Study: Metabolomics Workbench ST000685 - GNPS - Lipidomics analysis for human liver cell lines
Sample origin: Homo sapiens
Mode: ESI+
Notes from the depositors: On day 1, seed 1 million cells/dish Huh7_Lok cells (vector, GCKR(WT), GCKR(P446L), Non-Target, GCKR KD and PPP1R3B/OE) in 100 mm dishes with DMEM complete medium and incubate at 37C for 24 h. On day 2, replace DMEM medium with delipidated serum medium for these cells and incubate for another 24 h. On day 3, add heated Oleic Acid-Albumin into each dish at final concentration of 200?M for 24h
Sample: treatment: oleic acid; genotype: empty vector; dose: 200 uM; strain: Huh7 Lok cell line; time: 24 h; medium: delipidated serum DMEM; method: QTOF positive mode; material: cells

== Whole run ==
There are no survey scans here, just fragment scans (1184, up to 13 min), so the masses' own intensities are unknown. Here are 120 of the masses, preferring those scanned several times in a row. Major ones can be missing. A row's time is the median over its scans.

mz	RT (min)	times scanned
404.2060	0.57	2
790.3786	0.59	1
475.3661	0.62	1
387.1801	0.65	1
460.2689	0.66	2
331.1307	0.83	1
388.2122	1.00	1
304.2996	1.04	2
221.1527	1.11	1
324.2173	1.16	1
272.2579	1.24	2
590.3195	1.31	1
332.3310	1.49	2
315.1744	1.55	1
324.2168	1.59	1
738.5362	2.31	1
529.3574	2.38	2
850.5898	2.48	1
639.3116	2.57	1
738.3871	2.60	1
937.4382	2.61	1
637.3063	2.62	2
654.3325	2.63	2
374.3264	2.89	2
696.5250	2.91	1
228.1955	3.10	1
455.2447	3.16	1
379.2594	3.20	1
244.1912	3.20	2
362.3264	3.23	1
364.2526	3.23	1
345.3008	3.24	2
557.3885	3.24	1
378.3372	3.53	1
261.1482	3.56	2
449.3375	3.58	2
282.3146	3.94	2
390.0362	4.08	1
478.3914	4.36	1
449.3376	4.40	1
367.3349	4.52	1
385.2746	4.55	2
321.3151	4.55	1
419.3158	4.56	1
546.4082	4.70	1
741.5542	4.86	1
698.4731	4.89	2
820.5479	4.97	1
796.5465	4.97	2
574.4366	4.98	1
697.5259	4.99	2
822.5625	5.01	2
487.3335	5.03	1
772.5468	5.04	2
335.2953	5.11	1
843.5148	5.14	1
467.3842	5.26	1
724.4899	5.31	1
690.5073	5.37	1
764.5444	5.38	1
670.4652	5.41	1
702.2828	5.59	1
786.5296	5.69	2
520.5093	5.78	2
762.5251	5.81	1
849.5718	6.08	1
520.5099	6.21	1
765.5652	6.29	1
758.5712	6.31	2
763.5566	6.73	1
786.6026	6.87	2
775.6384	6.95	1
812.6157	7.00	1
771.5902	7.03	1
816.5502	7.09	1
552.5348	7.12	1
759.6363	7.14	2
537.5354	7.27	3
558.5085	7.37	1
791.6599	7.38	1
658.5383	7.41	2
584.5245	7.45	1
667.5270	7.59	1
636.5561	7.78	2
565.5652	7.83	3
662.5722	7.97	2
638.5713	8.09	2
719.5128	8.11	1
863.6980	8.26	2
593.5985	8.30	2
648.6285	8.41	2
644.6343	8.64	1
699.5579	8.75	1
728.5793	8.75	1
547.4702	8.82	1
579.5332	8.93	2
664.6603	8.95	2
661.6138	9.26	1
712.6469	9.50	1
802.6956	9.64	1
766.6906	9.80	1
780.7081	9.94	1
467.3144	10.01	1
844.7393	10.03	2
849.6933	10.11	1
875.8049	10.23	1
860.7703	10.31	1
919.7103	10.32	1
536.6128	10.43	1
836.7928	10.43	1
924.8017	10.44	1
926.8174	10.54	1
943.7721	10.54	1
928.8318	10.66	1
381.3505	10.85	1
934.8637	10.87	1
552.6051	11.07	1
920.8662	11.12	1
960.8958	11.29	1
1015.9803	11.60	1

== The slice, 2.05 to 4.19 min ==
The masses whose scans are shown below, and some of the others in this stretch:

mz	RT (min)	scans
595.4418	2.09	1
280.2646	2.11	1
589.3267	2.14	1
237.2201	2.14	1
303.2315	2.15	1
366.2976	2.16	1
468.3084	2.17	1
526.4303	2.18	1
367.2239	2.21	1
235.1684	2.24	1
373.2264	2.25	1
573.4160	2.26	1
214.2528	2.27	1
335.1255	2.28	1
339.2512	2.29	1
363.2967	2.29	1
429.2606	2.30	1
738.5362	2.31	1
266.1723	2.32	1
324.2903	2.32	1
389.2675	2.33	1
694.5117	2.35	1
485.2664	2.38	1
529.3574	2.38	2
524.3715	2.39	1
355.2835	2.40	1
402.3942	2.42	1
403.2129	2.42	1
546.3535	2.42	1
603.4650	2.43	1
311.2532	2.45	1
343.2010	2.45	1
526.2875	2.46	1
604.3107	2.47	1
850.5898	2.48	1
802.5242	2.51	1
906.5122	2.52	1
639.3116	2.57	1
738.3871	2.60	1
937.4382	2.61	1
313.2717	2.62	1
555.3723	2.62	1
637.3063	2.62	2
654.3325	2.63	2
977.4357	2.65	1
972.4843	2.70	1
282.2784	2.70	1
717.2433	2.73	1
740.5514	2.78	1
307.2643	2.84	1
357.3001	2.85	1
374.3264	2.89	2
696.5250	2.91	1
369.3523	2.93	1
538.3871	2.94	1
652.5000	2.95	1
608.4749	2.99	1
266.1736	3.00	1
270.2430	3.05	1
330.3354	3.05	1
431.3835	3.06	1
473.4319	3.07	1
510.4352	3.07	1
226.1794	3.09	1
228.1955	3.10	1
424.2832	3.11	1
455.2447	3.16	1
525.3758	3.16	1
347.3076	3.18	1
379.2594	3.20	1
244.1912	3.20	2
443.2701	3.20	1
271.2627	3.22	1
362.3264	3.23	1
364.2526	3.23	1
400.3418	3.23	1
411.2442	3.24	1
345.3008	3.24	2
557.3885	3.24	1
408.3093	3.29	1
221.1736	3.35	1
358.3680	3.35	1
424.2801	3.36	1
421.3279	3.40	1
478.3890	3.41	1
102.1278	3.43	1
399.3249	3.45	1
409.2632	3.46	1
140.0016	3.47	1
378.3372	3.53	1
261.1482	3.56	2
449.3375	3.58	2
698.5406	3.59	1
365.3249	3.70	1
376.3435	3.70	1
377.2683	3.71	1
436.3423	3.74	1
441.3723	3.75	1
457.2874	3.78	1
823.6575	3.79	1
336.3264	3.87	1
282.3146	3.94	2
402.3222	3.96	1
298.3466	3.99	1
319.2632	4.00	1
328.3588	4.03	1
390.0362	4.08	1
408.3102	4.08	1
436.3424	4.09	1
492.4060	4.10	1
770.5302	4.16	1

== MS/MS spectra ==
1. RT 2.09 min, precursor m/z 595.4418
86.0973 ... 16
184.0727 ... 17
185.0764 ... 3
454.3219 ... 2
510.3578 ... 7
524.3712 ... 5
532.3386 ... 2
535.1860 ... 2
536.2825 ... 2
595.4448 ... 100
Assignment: Fragments with one fitting formula: 86.0973 C5H12N+.

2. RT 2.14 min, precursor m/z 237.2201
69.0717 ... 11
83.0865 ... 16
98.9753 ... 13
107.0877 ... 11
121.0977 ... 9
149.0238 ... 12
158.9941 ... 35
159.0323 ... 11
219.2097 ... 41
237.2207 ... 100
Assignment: Best ion formula, uncertain: C16H29O+.

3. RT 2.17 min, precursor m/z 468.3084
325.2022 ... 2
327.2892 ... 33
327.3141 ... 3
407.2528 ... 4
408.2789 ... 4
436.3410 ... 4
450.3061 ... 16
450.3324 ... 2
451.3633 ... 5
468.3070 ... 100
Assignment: Assigned ions: 407.2528 C20H40O6P+, 327.2892 C20H39O3+. lysophosphatidylethanolamine; LPE 17:0; C22H46NO7P; [M+H]+. Branching and the place of the chain on the backbone are not determined.

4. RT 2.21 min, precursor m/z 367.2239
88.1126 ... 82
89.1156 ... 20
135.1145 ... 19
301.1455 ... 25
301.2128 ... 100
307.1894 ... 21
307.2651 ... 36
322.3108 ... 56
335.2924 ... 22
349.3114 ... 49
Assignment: Fragments with one fitting formula: 88.1126 C5H14N+.

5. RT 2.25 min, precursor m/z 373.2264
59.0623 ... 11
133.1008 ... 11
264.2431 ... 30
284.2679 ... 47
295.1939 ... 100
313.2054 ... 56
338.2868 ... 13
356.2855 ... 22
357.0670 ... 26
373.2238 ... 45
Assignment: Losses from the precursor: C2H4O2 to 313.2054. Fragments with one fitting formula: 133.1008 C10H13+.

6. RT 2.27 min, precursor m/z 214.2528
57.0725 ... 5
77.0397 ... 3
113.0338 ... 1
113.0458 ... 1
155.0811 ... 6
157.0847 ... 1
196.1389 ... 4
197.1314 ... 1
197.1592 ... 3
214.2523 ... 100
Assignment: Best ion formula, uncertain: C14H32N+.

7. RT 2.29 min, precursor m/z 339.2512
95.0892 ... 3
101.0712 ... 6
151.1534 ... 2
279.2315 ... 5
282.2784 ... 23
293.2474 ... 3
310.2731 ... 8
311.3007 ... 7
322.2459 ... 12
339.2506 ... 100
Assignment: Fragments with one fitting formula: 101.0712 C4H9N2O+.

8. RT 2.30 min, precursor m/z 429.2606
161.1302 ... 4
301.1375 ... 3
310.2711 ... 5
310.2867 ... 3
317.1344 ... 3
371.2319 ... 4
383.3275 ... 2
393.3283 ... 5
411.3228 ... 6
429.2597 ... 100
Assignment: Best ion formula, uncertain: C21H37N2O7+. The call may need more than this one scan.

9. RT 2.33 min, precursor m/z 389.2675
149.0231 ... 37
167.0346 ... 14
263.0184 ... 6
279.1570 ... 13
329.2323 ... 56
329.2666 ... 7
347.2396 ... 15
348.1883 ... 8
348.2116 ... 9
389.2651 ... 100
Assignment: Fragment formulas: 167.0346 C8H7O4+, 149.0231 C8H5O3+. Ion C24H37O4+, likely [M+H]+ of C24H36O4; structure open.

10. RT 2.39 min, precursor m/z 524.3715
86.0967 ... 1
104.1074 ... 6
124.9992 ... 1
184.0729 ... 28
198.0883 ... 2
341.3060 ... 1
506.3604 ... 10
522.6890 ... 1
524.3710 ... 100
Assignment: Fragments: 506.3604 C26H53NO6P+, 341.3060 C21H41O3+, 198.0883 C6H17NO4P+, 184.0729 C5H15NO4P+, 124.9992 C2H6O4P+, 104.1074 C5H14NO+. Fragments are those of a lysophosphatidylcholine. Mass fits LPC 18:0, C26H54NO7P, as [M+H]+.

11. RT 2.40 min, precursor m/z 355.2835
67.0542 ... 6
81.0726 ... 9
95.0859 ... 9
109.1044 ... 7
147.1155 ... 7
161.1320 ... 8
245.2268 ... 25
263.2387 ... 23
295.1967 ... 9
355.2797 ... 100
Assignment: Fragments with one fitting formula: 95.0859 C7H11+, 67.0542 C5H7+.

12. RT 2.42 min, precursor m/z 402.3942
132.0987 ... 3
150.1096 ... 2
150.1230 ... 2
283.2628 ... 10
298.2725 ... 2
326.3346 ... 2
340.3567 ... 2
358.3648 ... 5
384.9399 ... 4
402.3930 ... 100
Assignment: Fragments with one fitting formula: 150.1230 C5H16N3O2+.

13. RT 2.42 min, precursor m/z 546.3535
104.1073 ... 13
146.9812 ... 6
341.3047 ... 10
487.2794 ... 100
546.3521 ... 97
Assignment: Elutes with scan 10, and together they fit one molecule, C26H54NO7P, as [M+H]+ there and [M+Na]+ here. Fragments: 487.2794 C23H45NaO7P+, 104.1073 C5H14NO+. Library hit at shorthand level: LPC 18:0 | C26H54NO7P | [M+Na]+. The spectrum gives chain length, not branching or attachment site. Belongs to lysophosphatidylcholine.

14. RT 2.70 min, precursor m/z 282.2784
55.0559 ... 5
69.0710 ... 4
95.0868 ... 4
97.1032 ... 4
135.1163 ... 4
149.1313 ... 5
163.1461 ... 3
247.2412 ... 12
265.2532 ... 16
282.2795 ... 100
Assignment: Fragments: 265.2532 C18H33O+, 247.2412 C18H31+. [M+H]+ of FA 18:1 amide, C18H35NO. (p = 0.90)

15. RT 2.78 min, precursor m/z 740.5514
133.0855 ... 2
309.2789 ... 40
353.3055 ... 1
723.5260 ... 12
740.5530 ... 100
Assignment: Fragments: 723.5260 C38H75O12+, 309.2789 C20H37O2+, 133.0855 C6H13O3+. Ion C38H78NO12+, likely [M+NH4]+ of C38H74O12; structure open. (p = 0.97). Class: Fatty Acyls.
Possible structures for C38H74O12 [M+NH4]+ (probability): CCCCCCCCC=CCCCCCCCC(=O)OCCOCCOCCOCCOCCOCCOCCOCCOCCOCCO (in silico), p=19% | not listed, p=81%

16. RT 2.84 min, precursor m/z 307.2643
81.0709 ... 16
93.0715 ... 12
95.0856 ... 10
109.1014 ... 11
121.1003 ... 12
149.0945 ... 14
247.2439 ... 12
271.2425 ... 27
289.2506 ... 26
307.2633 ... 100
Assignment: Fragments: 289.2506 C20H33O+, 271.2425 C20H31+, 121.1003 C9H13+, 109.1014 C8H13+. Ion formula C20H35O2+; adduct and structure open. (p = 1.00)

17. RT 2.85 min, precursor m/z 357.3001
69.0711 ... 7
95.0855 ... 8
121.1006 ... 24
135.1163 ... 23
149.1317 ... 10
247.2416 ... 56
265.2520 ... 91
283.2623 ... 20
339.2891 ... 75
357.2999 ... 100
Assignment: Neutral losses: H2O (water) to 339.2891. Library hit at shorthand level: MG 18:1 | C21H40O4 | [M+H]+. Class: monoacylglycerol.

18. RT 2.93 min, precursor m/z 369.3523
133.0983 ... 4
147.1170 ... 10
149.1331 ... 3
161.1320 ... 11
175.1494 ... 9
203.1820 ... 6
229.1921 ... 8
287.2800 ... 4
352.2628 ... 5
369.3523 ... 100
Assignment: Assigned ions: 161.1320 C12H17+, 149.1331 C11H17+, 147.1170 C11H15+. Ion formula C27H45+; adduct and structure open.

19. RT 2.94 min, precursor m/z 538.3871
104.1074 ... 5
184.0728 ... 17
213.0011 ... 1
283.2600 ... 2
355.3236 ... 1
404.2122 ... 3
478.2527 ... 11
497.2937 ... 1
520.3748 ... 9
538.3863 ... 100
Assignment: Assigned ions: 520.3748 C27H55NO6P+, 184.0728 C5H15NO4P+, 104.1074 C5H14NO+. LPC 19:0, C27H56NO7P, [M+H]+; lysophosphatidylcholine by its class-specific fragments. The spectrum gives chain length, not branching or attachment site.

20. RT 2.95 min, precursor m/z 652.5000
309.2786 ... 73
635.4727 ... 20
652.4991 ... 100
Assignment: Fragments: 635.4727 C34H67O10+, 309.2786 C20H37O2+. Ion C34H70NO10+, likely [M+NH4]+ of C34H66O10; structure open. (p = 0.99).
Possible structures for C34H66O10 [M+NH4]+ (probability): CCCCCCCCC=CCCCCCCCC(=O)OCCOCCOCCOCCOCCOCCOCCOCCO, p=46% | not listed, p=54%

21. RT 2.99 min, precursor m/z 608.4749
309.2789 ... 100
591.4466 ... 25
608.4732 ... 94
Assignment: Fragment formulas: 591.4466 C32H63O9+, 309.2789 C20H37O2+. Ion C32H66NO9+, likely [M+NH4]+ of C32H62O9; structure open. (p = 1.00). Class: Fatty Acyls.
Possible structures for C32H62O9 [M+NH4]+ (probability): CCCCCCCCC=CCCCCCCCC(=O)OCCOCCOCCOCCOCCOCCOCCO (in silico), p=16% | not listed, p=84%

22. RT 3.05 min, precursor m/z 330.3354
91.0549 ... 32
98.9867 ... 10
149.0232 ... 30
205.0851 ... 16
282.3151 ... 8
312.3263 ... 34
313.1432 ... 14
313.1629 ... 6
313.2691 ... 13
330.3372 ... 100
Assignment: Peaks explained: 312.3263 C20H42NO+, 282.3151 C19H40N+. Best ion formula, uncertain: C20H44NO2+.

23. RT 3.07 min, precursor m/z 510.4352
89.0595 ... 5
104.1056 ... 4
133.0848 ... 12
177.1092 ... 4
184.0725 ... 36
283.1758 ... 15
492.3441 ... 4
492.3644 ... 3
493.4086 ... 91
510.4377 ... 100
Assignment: Losses from the precursor: NH3 to 493.4086. Fragments with one fitting formula: 89.0595 C4H9O2+.

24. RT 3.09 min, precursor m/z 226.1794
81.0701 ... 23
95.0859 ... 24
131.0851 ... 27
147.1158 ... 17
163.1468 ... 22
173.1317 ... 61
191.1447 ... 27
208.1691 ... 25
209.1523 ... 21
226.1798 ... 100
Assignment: Fragments: 208.1691 C13H22NO+, 173.1317 C13H17+, 131.0851 C10H11+, 95.0859 C7H11+. Ion formula C13H24NO2+; adduct and structure open. (p = 1.00)

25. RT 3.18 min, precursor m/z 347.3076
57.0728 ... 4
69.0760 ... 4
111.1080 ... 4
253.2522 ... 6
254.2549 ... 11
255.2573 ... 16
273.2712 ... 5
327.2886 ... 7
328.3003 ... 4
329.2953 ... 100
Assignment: Best ion formula, uncertain: C20H41O4+. The selected precursor is its M+2 isotope peak.

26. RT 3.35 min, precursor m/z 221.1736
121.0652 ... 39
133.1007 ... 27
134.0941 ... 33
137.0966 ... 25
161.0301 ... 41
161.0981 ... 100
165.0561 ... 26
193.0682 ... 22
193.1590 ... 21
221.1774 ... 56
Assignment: No confident match or formula.

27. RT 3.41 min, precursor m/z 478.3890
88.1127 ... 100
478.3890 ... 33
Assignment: Best ion formula, uncertain: C29H52NO4+. (p = 0.51)

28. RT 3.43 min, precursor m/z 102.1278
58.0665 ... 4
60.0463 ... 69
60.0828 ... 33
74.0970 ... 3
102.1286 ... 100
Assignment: Best ion formula, uncertain: C6H16N+.

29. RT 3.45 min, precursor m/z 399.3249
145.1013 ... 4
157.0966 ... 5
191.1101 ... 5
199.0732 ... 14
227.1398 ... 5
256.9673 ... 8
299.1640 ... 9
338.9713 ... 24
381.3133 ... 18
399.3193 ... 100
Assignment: Losses from the precursor: H2O to 381.3133. Fragments with one fitting formula: 145.1013 C11H13+.

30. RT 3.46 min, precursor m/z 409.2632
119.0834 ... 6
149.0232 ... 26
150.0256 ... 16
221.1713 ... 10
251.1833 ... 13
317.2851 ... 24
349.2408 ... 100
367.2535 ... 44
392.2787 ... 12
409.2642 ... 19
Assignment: Losses from the precursor: C2H2O to 367.2535, C2H4O2 to 349.2408.

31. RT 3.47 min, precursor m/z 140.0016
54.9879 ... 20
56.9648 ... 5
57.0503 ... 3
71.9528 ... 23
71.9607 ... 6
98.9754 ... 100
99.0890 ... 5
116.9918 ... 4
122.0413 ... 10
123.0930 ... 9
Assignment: Reads as inorganic or metal-containing ion. (p = 0.80)

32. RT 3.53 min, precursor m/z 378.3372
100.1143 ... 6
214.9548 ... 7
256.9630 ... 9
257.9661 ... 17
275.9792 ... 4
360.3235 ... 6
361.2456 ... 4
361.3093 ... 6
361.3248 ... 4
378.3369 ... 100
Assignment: Fragments: 361.3093 C24H41O2+, 360.3235 C24H42NO+. Best ion formula, uncertain: C24H44NO2+.

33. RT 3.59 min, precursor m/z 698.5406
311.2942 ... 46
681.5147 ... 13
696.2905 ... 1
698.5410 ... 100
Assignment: Fragment formulas: 681.5147 C36H73O11+, 311.2942 C20H39O2+. Ion C36H76NO11+, likely [M+NH4]+ of C36H72O11; structure open. (p = 0.95). Class: Fatty Acyls.
Possible structures for C36H72O11 [M+NH4]+ (probability): CCCCCCCCCCCCCCCCCC(=O)OCCOCCOCCOCCOCCOCCOCCOCCOCCO, p=49% | not listed, p=51%

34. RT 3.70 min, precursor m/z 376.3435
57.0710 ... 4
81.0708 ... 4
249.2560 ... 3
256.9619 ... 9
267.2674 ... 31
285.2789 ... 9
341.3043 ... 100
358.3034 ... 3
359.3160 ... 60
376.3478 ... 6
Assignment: Fragment formulas: 359.3160 C21H43O4+, 341.3043 C21H41O3+, 285.2789 C18H37O2+, 267.2674 C18H35O+. Ion C21H46NO4+, likely [M+NH4]+ of C21H42O4; structure open. (p = 0.99) Class: Glycerolipids.

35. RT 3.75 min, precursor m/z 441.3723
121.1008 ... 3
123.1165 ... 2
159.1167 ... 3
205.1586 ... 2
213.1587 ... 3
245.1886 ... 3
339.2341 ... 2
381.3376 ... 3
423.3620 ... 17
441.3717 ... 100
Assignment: Fragment formulas: 423.3620 C30H47O+, 245.1886 C17H25O+, 159.1167 C12H15+. Ion formula C30H49O2+; adduct and structure open. (p = 0.99).
Possible structures (probability): soyasapogenol B, CC1(C)CC(O)C2(C)CCC3(C)C(=CCC4C5(C)CCC(O)C(C)(CO)C5CCC43C)C2C1 as [M+H-H2O]+, p=11% | Soyaspongenol C, CC1(C)C=CC2(C)CCC3(C)C(=CCC4C5(C)CCC(O)C(C)(CO)C5CCC43C)C2C1 as [M+H]+, p=9% | Daturaolone, CC1(C)CCC2(C)CCC3(C)C(=CCC4C5(C)CCC(=O)C(C)(C)C5C(O)CC43C)C2C1 as [M+H]+, p=4% | not listed, p=76%

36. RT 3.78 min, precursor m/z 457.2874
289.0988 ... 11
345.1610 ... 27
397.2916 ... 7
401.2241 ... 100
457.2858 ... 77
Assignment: Assigned ions: 401.2241 C24H34O3P+, 345.1610 C20H26O3P+. Ion C28H42O3P+, likely [M+H]+ of C28H41O3P; structure open. (p = 0.71).
Possible structures for C28H41O3P [M+H]+ (probability): CC(C)(C)c1cc(C(C)(C)C)c2op(O)oc3c(C(C)(C)C)cc(C(C)(C)C)cc3c2c1, p=27% | not listed, p=73%

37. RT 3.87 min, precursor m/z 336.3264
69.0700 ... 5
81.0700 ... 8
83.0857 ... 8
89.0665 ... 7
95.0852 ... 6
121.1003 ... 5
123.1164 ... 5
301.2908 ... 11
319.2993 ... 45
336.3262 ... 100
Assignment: Fragments: 319.2993 C22H39O+, 81.0700 C6H9+. Ion formula C22H42NO+; adduct and structure open. (p = 0.96)

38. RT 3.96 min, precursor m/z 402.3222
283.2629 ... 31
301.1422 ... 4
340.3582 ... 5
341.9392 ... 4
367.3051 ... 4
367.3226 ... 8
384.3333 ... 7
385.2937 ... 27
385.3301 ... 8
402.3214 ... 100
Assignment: Tentative formulas, best first: C22H44NO5+, score 0.45. Losses from the precursor: NH3 to 385.2937.

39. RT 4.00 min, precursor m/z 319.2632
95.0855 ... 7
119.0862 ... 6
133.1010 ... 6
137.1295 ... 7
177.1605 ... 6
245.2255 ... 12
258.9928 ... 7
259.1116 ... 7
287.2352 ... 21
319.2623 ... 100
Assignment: Assigned product ions: 287.2352 C20H31O+, 245.2255 C18H29+, 95.0855 C7H11+. Ion formula C21H35O2+; adduct and structure open.

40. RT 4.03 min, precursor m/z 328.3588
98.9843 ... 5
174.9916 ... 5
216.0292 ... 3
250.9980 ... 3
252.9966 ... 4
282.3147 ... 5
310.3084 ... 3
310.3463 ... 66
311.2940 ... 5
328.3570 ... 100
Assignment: Assigned ions: 310.3463 C21H44N+, 282.3147 C19H40N+. Ion C21H46NO+, likely [M+H]+ of C21H45NO; structure open. (p = 0.99)

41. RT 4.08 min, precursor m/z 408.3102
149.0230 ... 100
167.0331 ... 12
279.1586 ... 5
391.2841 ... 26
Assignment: Fragments: 391.2841 C24H39O4+, 279.1586 C16H23O4+, 167.0331 C8H7O4+, 149.0230 C8H5O3+. Ion C24H42NO4+, likely [M+NH4]+ of C24H38O4; structure open. (p = 0.86) Class: Benzene and substituted derivatives.

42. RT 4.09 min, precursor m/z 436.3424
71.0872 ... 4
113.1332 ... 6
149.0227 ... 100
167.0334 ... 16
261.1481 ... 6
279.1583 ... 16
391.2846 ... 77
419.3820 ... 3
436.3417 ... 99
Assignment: Peaks explained: 391.2846 C24H39O4+, 279.1583 C16H23O4+, 167.0334 C8H7O4+, 149.0227 C8H5O3+. Ion C26H46NO4+, likely [M+NH4]+ of C26H42O4; structure open. (p = 0.94) Class: Benzene and substituted derivatives.

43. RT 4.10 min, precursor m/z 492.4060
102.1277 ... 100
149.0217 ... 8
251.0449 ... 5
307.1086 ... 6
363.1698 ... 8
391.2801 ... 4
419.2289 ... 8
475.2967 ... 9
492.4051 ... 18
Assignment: Tentative formulas, best first: C30H54NO4+, score 0.24. Fragments with one fitting formula: 102.1277 C6H16N+.

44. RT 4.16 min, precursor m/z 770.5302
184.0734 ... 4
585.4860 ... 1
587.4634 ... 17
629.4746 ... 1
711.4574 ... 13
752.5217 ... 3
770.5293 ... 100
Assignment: Losses from the precursor: H2O to 752.5217, C3H9N to 711.4574.

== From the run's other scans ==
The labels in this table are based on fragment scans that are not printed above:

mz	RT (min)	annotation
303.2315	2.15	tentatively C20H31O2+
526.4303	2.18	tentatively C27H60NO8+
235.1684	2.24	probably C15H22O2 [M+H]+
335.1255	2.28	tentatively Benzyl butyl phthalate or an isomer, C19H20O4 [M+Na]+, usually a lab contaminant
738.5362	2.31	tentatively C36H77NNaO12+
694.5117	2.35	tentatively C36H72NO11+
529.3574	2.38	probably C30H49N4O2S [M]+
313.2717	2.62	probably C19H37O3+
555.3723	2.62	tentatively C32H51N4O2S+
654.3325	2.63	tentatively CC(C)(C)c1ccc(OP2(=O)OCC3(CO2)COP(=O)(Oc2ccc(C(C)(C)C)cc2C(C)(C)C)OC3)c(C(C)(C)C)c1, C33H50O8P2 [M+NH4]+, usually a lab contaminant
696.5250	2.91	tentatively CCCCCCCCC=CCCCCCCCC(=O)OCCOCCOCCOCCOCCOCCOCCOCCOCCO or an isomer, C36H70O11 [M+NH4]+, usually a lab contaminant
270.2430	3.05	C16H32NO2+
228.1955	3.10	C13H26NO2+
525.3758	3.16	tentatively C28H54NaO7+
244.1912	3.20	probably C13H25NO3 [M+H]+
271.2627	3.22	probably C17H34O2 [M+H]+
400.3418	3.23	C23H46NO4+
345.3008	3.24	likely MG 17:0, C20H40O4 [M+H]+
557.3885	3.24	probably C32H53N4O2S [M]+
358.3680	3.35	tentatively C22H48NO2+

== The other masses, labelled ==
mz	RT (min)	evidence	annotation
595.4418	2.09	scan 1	unknown
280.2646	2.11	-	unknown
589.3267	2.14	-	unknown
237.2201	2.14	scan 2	tentatively C16H29O+
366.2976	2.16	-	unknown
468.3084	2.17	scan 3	LPE 17:0, C22H46NO7P [M+H]+
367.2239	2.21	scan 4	unknown
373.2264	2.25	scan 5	unknown
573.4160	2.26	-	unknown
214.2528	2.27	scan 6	tentatively C14H32N+
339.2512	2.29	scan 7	unknown
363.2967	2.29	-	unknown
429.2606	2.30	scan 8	tentatively C21H37N2O7+
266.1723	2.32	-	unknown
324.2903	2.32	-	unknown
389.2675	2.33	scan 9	probably C24H36O4 [M+H]+
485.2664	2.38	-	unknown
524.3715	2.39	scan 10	LPC 18:0, C26H54NO7P [M+H]+
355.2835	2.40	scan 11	unknown
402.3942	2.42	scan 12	unknown
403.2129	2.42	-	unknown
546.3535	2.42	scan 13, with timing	probably [M+Na]+ of the molecule that gives 524.3715 (LPC 18:0)
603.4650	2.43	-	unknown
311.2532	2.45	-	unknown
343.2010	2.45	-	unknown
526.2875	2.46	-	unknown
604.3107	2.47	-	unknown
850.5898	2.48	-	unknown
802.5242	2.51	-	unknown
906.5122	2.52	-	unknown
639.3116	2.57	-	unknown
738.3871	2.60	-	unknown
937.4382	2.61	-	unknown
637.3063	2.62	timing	probably [M+H]+ of the molecule that gives 654.3325 (C33H50O8P2), usually a lab contaminant
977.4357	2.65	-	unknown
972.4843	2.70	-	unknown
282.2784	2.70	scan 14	FA 18:1 amide, C18H35NO [M+H]+, usually a lab contaminant
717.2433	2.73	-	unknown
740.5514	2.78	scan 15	probably C38H74O12 [M+NH4]+, in a PEG-type series, so probably a contaminant
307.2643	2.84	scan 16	C20H35O2+
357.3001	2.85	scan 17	putatively MG 18:1, C21H40O4 [M+H]+
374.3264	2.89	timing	probably [M+NH4]+ of the molecule that gives 357.3001 (putatively MG 18:1)
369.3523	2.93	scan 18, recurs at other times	probably C27H45+ (perhaps background, or a peak's tail)
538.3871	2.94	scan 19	LPC 19:0, C27H56NO7P [M+H]+
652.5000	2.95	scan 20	probably C34H66O10 [M+NH4]+, in a PEG-type series, so probably a contaminant
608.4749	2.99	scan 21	probably C32H62O9 [M+NH4]+, in a PEG-type series, so probably a contaminant
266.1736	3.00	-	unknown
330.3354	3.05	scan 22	tentatively C20H44NO2+
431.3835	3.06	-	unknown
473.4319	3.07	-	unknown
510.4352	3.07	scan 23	unknown
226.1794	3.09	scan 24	C13H24NO2+
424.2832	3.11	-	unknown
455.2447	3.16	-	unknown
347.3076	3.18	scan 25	perhaps an isotope peak of C20H41O4+
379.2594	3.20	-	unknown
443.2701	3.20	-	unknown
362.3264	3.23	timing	probably [M+NH4]+ of the molecule that gives 345.3008 (likely MG 17:0)
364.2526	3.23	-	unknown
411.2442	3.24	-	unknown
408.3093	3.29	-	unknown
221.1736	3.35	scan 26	unknown
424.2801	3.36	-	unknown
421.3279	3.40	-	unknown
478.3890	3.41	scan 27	tentatively C29H52NO4+
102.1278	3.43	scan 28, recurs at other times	tentatively C6H16N+ (perhaps background, or a peak's tail)
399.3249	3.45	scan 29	unknown
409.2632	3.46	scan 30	unknown
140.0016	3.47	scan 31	probably an inorganic or metal-containing ion
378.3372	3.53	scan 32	tentatively C24H44NO2+
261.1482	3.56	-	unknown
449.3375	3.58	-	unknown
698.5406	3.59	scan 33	probably C36H72O11 [M+NH4]+
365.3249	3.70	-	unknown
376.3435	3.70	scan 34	probably C21H42O4 [M+NH4]+
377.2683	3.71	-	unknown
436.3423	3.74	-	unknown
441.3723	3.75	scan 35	C30H49O2+
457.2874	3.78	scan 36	probably C28H41O3P [M+H]+
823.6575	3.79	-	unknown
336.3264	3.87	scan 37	C22H42NO+
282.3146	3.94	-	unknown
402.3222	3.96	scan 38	unknown
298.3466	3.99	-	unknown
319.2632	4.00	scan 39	probably C21H35O2+
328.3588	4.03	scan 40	probably C21H45NO [M+H]+
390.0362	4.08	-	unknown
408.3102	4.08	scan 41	probably C24H38O4 [M+NH4]+
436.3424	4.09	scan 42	probably C26H42O4 [M+NH4]+
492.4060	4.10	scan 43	unknown
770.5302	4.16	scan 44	unknown

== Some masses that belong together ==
- At 2.39 min, 2 masses probably come from one molecule, LPC 18:0 (C26H54NO7P): 524.3715 [M+H]+ and 546.3535 [M+Na]+.
- At 2.63 min, 2 masses probably come from one molecule, tentatively CC(C)(C)c1ccc(OP2(=O)OCC3(CO2)COP(=O)(Oc2ccc(C(C)(C)C)cc2C(C)(C)C)OC3)c(C(C)(C)C)c1 (C33H50O8P2), usually a lab contaminant: 654.3325 [M+NH4]+ and 637.3063 [M+H]+.
- At 2.85 min, 2 masses probably come from one molecule, putatively MG 18:1 (C21H40O4): 357.3001 [M+H]+ and 374.3264 [M+NH4]+.
- At 3.24 min, 2 masses probably come from one molecule, likely MG 17:0 (C20H40O4): 345.3008 [M+H]+ and 362.3264 [M+NH4]+.